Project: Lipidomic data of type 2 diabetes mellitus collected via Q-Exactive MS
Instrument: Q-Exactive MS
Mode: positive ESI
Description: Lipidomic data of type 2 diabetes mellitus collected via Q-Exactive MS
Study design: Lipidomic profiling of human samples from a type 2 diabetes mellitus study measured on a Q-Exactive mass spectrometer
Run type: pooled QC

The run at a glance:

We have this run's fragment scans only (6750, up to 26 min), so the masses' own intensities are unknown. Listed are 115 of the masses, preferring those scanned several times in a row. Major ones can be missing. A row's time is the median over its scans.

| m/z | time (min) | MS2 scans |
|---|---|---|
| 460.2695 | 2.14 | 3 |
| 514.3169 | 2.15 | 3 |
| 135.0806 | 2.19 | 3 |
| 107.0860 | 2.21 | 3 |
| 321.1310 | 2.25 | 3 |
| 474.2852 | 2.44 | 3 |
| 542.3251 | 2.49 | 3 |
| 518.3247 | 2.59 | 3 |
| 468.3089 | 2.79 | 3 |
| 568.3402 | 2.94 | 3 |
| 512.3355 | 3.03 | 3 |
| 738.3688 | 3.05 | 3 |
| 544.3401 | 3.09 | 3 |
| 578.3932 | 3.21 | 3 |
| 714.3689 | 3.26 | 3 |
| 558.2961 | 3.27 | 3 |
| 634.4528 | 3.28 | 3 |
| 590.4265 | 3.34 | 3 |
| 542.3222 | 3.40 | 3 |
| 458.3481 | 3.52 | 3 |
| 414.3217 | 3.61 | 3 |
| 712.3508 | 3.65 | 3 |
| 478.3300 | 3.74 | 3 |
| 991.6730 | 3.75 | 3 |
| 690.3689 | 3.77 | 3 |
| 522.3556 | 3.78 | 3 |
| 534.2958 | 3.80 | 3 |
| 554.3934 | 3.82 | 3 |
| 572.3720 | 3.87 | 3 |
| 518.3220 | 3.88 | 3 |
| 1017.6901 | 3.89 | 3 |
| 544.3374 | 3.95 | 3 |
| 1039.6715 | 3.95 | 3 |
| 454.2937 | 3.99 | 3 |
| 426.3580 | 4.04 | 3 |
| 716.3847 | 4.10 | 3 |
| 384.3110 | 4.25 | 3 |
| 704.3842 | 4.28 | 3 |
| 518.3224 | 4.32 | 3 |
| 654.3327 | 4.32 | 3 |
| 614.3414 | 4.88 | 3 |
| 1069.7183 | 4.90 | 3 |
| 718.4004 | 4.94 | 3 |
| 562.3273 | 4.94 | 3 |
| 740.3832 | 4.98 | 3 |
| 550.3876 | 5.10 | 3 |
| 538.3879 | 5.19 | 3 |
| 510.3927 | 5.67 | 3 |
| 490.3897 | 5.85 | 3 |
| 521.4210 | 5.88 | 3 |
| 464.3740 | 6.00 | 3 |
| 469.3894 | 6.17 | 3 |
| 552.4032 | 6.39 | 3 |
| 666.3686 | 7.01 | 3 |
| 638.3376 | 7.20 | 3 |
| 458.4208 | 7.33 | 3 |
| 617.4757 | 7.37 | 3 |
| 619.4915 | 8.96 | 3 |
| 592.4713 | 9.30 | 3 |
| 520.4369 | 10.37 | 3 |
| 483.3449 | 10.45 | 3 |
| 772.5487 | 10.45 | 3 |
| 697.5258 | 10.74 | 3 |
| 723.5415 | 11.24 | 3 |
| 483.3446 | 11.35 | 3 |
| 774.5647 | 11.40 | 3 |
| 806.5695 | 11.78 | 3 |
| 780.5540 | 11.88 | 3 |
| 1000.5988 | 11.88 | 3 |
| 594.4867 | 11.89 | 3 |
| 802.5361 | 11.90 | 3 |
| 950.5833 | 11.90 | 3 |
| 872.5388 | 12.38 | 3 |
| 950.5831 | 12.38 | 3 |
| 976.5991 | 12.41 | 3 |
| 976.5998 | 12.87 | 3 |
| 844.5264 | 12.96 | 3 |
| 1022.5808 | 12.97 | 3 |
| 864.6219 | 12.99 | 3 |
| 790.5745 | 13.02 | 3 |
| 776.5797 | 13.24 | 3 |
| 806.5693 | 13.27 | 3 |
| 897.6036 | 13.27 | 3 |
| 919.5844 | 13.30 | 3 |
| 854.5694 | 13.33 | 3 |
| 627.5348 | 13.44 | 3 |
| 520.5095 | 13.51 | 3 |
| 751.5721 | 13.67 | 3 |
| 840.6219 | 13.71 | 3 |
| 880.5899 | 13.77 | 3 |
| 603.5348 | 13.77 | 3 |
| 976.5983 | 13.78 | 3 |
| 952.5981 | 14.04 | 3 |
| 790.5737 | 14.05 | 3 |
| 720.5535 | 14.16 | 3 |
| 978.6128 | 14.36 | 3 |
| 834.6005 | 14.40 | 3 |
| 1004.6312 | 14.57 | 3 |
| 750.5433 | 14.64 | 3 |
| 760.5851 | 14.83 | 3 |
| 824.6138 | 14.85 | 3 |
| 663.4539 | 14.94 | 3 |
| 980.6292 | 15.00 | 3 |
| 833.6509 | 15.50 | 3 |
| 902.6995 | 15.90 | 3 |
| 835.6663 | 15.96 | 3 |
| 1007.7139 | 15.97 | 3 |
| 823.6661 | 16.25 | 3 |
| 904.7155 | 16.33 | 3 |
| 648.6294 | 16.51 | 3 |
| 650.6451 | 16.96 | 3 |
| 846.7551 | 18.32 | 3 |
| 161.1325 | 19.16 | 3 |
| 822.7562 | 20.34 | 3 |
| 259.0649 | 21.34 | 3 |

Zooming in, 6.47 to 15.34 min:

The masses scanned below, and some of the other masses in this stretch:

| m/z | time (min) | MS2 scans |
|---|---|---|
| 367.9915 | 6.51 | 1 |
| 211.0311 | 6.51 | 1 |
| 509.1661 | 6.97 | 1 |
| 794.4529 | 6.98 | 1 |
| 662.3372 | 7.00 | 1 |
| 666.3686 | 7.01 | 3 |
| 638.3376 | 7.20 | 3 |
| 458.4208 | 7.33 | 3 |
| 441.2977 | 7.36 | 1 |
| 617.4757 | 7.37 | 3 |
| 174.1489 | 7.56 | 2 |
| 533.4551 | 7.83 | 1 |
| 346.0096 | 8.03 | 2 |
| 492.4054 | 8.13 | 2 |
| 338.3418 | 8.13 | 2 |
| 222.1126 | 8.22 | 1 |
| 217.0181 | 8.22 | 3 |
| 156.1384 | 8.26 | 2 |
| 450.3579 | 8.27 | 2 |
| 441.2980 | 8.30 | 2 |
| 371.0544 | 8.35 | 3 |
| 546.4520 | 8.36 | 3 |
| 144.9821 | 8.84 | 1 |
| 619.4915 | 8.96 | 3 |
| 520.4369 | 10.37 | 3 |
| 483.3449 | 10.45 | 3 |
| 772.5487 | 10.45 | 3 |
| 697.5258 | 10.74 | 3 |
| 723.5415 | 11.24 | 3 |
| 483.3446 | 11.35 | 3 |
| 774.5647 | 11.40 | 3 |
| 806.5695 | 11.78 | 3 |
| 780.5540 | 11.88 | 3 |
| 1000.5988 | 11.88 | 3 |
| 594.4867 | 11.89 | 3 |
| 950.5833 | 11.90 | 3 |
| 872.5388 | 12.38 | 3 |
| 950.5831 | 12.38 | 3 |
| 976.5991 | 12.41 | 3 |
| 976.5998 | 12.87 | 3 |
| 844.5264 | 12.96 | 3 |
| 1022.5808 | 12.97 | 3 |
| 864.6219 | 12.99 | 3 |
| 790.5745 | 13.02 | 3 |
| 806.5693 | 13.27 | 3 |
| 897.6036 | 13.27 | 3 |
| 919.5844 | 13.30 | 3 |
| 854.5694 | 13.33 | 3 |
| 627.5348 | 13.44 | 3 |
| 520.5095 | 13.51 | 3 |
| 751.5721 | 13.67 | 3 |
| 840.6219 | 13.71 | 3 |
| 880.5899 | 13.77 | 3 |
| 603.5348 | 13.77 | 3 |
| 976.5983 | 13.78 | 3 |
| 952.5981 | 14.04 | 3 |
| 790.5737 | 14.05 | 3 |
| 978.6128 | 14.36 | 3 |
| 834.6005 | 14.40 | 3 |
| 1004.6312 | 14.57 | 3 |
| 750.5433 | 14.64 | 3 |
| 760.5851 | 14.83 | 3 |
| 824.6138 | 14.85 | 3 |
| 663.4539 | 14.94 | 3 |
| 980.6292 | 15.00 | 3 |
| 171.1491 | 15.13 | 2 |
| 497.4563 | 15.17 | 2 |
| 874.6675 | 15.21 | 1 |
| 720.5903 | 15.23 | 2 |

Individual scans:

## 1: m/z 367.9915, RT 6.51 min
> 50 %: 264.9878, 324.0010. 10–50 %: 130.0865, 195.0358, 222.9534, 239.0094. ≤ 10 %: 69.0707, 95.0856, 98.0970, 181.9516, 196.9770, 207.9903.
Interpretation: Reads as iron adduct ion (FeC9H14NO11+).

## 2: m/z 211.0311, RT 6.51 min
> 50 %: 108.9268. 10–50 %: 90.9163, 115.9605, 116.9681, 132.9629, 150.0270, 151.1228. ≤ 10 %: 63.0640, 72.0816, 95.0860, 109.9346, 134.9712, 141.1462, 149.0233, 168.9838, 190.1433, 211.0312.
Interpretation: Likely inorganic or metal-containing ion.

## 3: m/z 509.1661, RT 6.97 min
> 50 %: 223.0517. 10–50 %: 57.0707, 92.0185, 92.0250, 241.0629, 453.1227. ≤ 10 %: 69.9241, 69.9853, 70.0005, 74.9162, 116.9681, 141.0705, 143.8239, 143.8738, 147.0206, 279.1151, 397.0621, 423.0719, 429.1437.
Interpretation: Small ions: 141.0705 C11H9+, 92.0250 C4H2N3+.

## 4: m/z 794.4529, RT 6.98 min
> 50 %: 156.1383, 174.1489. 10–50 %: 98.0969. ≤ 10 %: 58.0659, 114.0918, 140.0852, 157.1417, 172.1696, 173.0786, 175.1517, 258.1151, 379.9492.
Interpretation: Small ions: 114.0918 C6H12NO+, 98.0969 C6H12N+.

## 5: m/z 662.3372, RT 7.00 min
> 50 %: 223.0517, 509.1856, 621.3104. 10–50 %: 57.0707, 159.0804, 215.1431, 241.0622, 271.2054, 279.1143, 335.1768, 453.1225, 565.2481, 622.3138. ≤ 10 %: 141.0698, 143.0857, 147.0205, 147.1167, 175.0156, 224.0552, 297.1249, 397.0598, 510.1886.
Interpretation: Best ion formula, uncertain: C35H54NO7P2+. This ion alone may not settle the call.

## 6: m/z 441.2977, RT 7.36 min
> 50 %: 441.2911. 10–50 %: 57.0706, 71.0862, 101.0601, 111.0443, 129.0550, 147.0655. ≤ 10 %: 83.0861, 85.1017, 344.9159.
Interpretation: Small ions: 147.0655 C6H11O4+, 129.0550 C6H9O3+, 111.0443 C6H7O2+, 101.0601 C5H9O2+, 71.0862 C5H11+.

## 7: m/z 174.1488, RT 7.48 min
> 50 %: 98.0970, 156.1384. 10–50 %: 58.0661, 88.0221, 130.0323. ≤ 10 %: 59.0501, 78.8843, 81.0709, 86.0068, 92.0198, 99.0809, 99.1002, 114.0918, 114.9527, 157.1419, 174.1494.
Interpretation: Mass differences fit H2O to 156.1384. Composition C9H20NO2+; not identified further.

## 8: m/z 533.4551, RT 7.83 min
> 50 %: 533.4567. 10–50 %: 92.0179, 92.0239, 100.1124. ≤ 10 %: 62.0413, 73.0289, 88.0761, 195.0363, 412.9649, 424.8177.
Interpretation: Composition C32H62NaO4+; not identified further. This ion alone may not settle the call.

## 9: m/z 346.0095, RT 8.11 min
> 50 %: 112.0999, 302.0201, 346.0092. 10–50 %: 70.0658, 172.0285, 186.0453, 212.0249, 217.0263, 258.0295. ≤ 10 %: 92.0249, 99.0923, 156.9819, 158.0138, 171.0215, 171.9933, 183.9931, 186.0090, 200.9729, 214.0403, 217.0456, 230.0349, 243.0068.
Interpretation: Mass differences fit CO2 to 302.0201. Small ions: 99.0923 C5H11N2+, 92.0249 C4H2N3+, 70.0658 C4H8N+. Often a marker: 70.0658 (proline immonium); isomers are possible.

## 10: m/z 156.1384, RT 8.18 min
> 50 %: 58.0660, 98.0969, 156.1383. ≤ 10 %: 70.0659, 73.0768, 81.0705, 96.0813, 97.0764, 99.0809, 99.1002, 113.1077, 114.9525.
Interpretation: Tentatively Triacetonamine, CC1(C)CC(=O)CC(C)(C)N1 (C9H17NO, [M+H]+).
Structure candidates for C9H17NO [M+H]+, most likely first:
- Triacetonamine, CC1(C)CC(=O)CC(C)(C)N1, p=66%
- none of these, p=34%

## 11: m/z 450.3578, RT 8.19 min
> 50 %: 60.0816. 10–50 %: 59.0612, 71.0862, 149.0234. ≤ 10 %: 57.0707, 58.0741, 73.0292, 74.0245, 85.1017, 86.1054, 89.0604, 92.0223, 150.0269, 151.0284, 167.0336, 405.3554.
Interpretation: Best ion formula, uncertain: C27H48NO4+. This ion alone may not settle the call.

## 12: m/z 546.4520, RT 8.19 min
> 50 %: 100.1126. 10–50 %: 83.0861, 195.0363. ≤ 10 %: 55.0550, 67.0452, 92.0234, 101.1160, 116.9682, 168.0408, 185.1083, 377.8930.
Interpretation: Small ions: 100.1126 C6H14N+, 83.0861 C6H11+. Formula candidates: C34H60NO4+ 0.77.

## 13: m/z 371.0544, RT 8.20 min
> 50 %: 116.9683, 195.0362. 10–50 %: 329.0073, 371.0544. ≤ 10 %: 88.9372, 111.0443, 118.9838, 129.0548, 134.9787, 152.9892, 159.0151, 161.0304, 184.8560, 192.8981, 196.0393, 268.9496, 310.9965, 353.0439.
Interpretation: Likely metal adduct ion.

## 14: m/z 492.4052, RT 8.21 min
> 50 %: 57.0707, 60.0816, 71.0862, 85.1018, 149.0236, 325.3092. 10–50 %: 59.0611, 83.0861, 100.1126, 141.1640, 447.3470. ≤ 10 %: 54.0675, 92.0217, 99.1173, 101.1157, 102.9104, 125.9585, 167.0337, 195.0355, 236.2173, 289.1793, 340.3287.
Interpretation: Best ion formula, uncertain: C30H54NO4+. Likely class: Benzene and substituted derivatives.

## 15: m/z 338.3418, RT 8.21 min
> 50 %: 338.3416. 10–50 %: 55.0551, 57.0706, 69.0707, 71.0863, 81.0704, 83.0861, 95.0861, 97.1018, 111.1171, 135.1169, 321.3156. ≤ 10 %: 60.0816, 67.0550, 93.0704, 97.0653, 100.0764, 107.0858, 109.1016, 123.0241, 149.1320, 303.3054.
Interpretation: Mass differences fit NH3 to 321.3156, H2O + NH3 to 303.3054. A weak lead: FA 22:1 amide, C22H43NO, [M+H]+.

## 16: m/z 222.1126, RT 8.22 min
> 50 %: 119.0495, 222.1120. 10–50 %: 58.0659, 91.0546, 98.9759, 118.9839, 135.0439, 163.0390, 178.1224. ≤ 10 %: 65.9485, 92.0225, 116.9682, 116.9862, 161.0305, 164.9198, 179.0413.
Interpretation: Mass differences fit CO2 to 178.1224, C3H9N to 163.0390. Best ion formula, uncertain: C12H16NO3+. This scan alone may not settle the call.

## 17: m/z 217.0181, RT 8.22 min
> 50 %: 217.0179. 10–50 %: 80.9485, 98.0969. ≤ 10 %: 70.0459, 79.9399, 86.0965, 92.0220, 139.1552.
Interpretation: Likely inorganic or metal-containing ion. This scan alone may not settle the call.

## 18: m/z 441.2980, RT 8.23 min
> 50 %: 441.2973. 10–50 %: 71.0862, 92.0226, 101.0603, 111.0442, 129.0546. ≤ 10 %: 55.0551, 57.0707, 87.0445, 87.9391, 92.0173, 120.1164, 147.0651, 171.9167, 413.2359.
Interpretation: Best ion formula, uncertain: C26H42NaO4+. This scan alone may not settle the call.
Structure candidates for C26H42O4 [M+Na]+, most likely first:
- Diisononyl phthalate, CC(C)CCCCCCOC(=O)c1ccccc1C(=O)OCCCCCCC(C)C, p=8%
- bis(2-ethylheptyl) benzene-1,2-dicarboxylate, CCCCCC(CC)COC(=O)c1ccccc1C(=O)OCC(CC)CCCCC, p=3%
- none of these, p=89%

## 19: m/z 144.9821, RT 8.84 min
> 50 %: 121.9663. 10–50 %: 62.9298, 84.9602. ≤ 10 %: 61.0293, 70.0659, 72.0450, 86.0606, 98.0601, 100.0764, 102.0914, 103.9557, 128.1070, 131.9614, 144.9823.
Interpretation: Likely inorganic or metal-containing ion.

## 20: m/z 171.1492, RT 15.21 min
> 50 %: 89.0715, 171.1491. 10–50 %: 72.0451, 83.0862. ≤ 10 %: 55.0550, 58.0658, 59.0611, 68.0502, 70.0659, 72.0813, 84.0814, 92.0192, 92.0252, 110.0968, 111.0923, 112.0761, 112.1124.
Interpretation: C9H19N2O+; most likely C9H18N2O as [M+H]+. No structure assigned.
Structure candidates for C9H18N2O [M+H]+, most likely first:
- 3-Cyclohexyl-1,1-dimethylurea, CN(C)C(=O)NC1CCCCC1, p=28%
- none of these, p=72%

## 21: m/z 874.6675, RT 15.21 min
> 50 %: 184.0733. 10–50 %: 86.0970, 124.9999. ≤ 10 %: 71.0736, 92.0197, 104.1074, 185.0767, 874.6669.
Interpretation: Level 3: PC O-44:7 | C52H92NO7P | [M+H]+.

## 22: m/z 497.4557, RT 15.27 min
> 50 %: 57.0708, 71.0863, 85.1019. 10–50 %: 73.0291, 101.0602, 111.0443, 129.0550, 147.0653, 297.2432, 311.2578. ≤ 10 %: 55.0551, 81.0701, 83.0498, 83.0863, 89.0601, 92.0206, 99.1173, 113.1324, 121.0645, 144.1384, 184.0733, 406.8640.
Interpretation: Composition C31H61O4+; not identified further. Likely class: Fatty Acyls.

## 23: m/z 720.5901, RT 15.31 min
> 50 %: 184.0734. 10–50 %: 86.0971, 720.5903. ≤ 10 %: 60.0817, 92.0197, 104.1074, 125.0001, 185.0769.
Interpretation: [M+H]+ of PC O-32:0, C40H82NO7P (rule-based lipid annotation).

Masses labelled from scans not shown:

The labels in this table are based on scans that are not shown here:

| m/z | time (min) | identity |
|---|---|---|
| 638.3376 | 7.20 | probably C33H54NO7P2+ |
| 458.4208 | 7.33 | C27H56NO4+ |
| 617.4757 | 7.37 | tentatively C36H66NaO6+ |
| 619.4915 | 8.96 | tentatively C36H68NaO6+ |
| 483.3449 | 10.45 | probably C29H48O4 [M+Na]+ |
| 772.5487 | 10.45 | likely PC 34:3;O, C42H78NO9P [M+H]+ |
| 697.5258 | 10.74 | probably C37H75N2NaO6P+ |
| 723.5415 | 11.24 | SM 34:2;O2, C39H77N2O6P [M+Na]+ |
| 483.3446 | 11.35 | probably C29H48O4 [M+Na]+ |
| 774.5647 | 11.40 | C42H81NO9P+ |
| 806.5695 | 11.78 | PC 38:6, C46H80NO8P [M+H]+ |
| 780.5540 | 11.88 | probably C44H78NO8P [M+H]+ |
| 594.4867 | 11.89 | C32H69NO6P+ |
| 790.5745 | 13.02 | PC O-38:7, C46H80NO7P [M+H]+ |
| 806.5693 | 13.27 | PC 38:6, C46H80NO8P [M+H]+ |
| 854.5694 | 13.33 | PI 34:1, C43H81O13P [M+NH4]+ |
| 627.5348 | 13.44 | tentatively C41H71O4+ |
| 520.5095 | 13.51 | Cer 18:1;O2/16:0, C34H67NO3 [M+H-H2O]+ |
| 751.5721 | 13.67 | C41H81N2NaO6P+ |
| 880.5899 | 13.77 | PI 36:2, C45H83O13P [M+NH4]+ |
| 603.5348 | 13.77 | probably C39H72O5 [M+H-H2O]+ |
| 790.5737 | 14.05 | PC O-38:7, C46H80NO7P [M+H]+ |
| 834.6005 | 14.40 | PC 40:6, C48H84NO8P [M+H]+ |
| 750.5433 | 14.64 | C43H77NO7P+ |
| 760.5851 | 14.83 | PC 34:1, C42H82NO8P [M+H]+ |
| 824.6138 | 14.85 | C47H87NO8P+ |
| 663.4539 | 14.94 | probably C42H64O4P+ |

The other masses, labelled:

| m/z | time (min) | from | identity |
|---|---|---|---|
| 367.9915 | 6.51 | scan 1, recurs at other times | probably an iron adduct ion (perhaps background, or a peak's tail) |
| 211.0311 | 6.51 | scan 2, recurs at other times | probably an inorganic or metal-containing ion (perhaps background, or a peak's tail) |
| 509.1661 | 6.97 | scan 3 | unassigned |
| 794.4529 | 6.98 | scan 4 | unassigned |
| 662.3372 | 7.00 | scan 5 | tentatively C35H54NO7P2+ |
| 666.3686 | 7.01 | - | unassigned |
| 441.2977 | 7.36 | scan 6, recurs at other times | unassigned (perhaps background, or a peak's tail) |
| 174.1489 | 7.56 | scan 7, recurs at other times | C9H20NO2+ (perhaps background, or a peak's tail) |
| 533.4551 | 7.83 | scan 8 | probably C32H62NaO4+ |
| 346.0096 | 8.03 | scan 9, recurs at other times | unassigned (perhaps background, or a peak's tail) |
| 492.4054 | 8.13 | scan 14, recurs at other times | tentatively C30H54NO4+ (perhaps background, or a peak's tail) |
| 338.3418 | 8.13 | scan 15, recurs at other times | tentatively FA 22:1 amide, C22H43NO [M+H]+, usually a lab contaminant (perhaps background, or a peak's tail) |
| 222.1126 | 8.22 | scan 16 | tentatively C12H16NO3+ |
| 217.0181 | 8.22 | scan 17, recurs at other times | probably an inorganic or metal-containing ion (perhaps background, or a peak's tail) |
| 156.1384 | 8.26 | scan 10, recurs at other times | tentatively Triacetonamine, C9H17NO [M+H]+, usually a lab contaminant (perhaps background, or a peak's tail) |
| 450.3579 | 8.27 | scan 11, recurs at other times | tentatively C27H48NO4+ (perhaps background, or a peak's tail) |
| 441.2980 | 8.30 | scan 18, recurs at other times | tentatively C26H42NaO4+ (perhaps background, or a peak's tail) |
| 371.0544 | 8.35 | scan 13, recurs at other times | probably a metal adduct ion (perhaps background, or a peak's tail) |
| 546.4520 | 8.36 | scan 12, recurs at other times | unassigned (perhaps background, or a peak's tail) |
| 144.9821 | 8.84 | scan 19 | probably an inorganic or metal-containing ion |
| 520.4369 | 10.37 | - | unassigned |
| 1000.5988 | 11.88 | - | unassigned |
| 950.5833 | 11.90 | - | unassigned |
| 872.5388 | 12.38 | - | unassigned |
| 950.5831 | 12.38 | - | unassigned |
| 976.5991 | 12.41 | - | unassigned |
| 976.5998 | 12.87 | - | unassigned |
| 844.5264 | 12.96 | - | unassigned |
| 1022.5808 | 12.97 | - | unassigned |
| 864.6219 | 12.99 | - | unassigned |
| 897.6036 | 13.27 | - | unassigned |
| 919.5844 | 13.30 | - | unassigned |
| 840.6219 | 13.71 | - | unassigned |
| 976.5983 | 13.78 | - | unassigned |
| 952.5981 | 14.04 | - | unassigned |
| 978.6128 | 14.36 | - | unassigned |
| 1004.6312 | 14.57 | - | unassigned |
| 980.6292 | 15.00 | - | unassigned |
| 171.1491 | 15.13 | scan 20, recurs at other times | probably C9H18N2O [M+H]+ (perhaps background, or a peak's tail) |
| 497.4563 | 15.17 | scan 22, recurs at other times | C31H61O4+ (perhaps background, or a peak's tail) |
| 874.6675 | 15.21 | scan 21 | PC O-44:7, C52H92NO7P [M+H]+ |
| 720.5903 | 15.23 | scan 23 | PC O-32:0, C40H82NO7P [M+H]+ |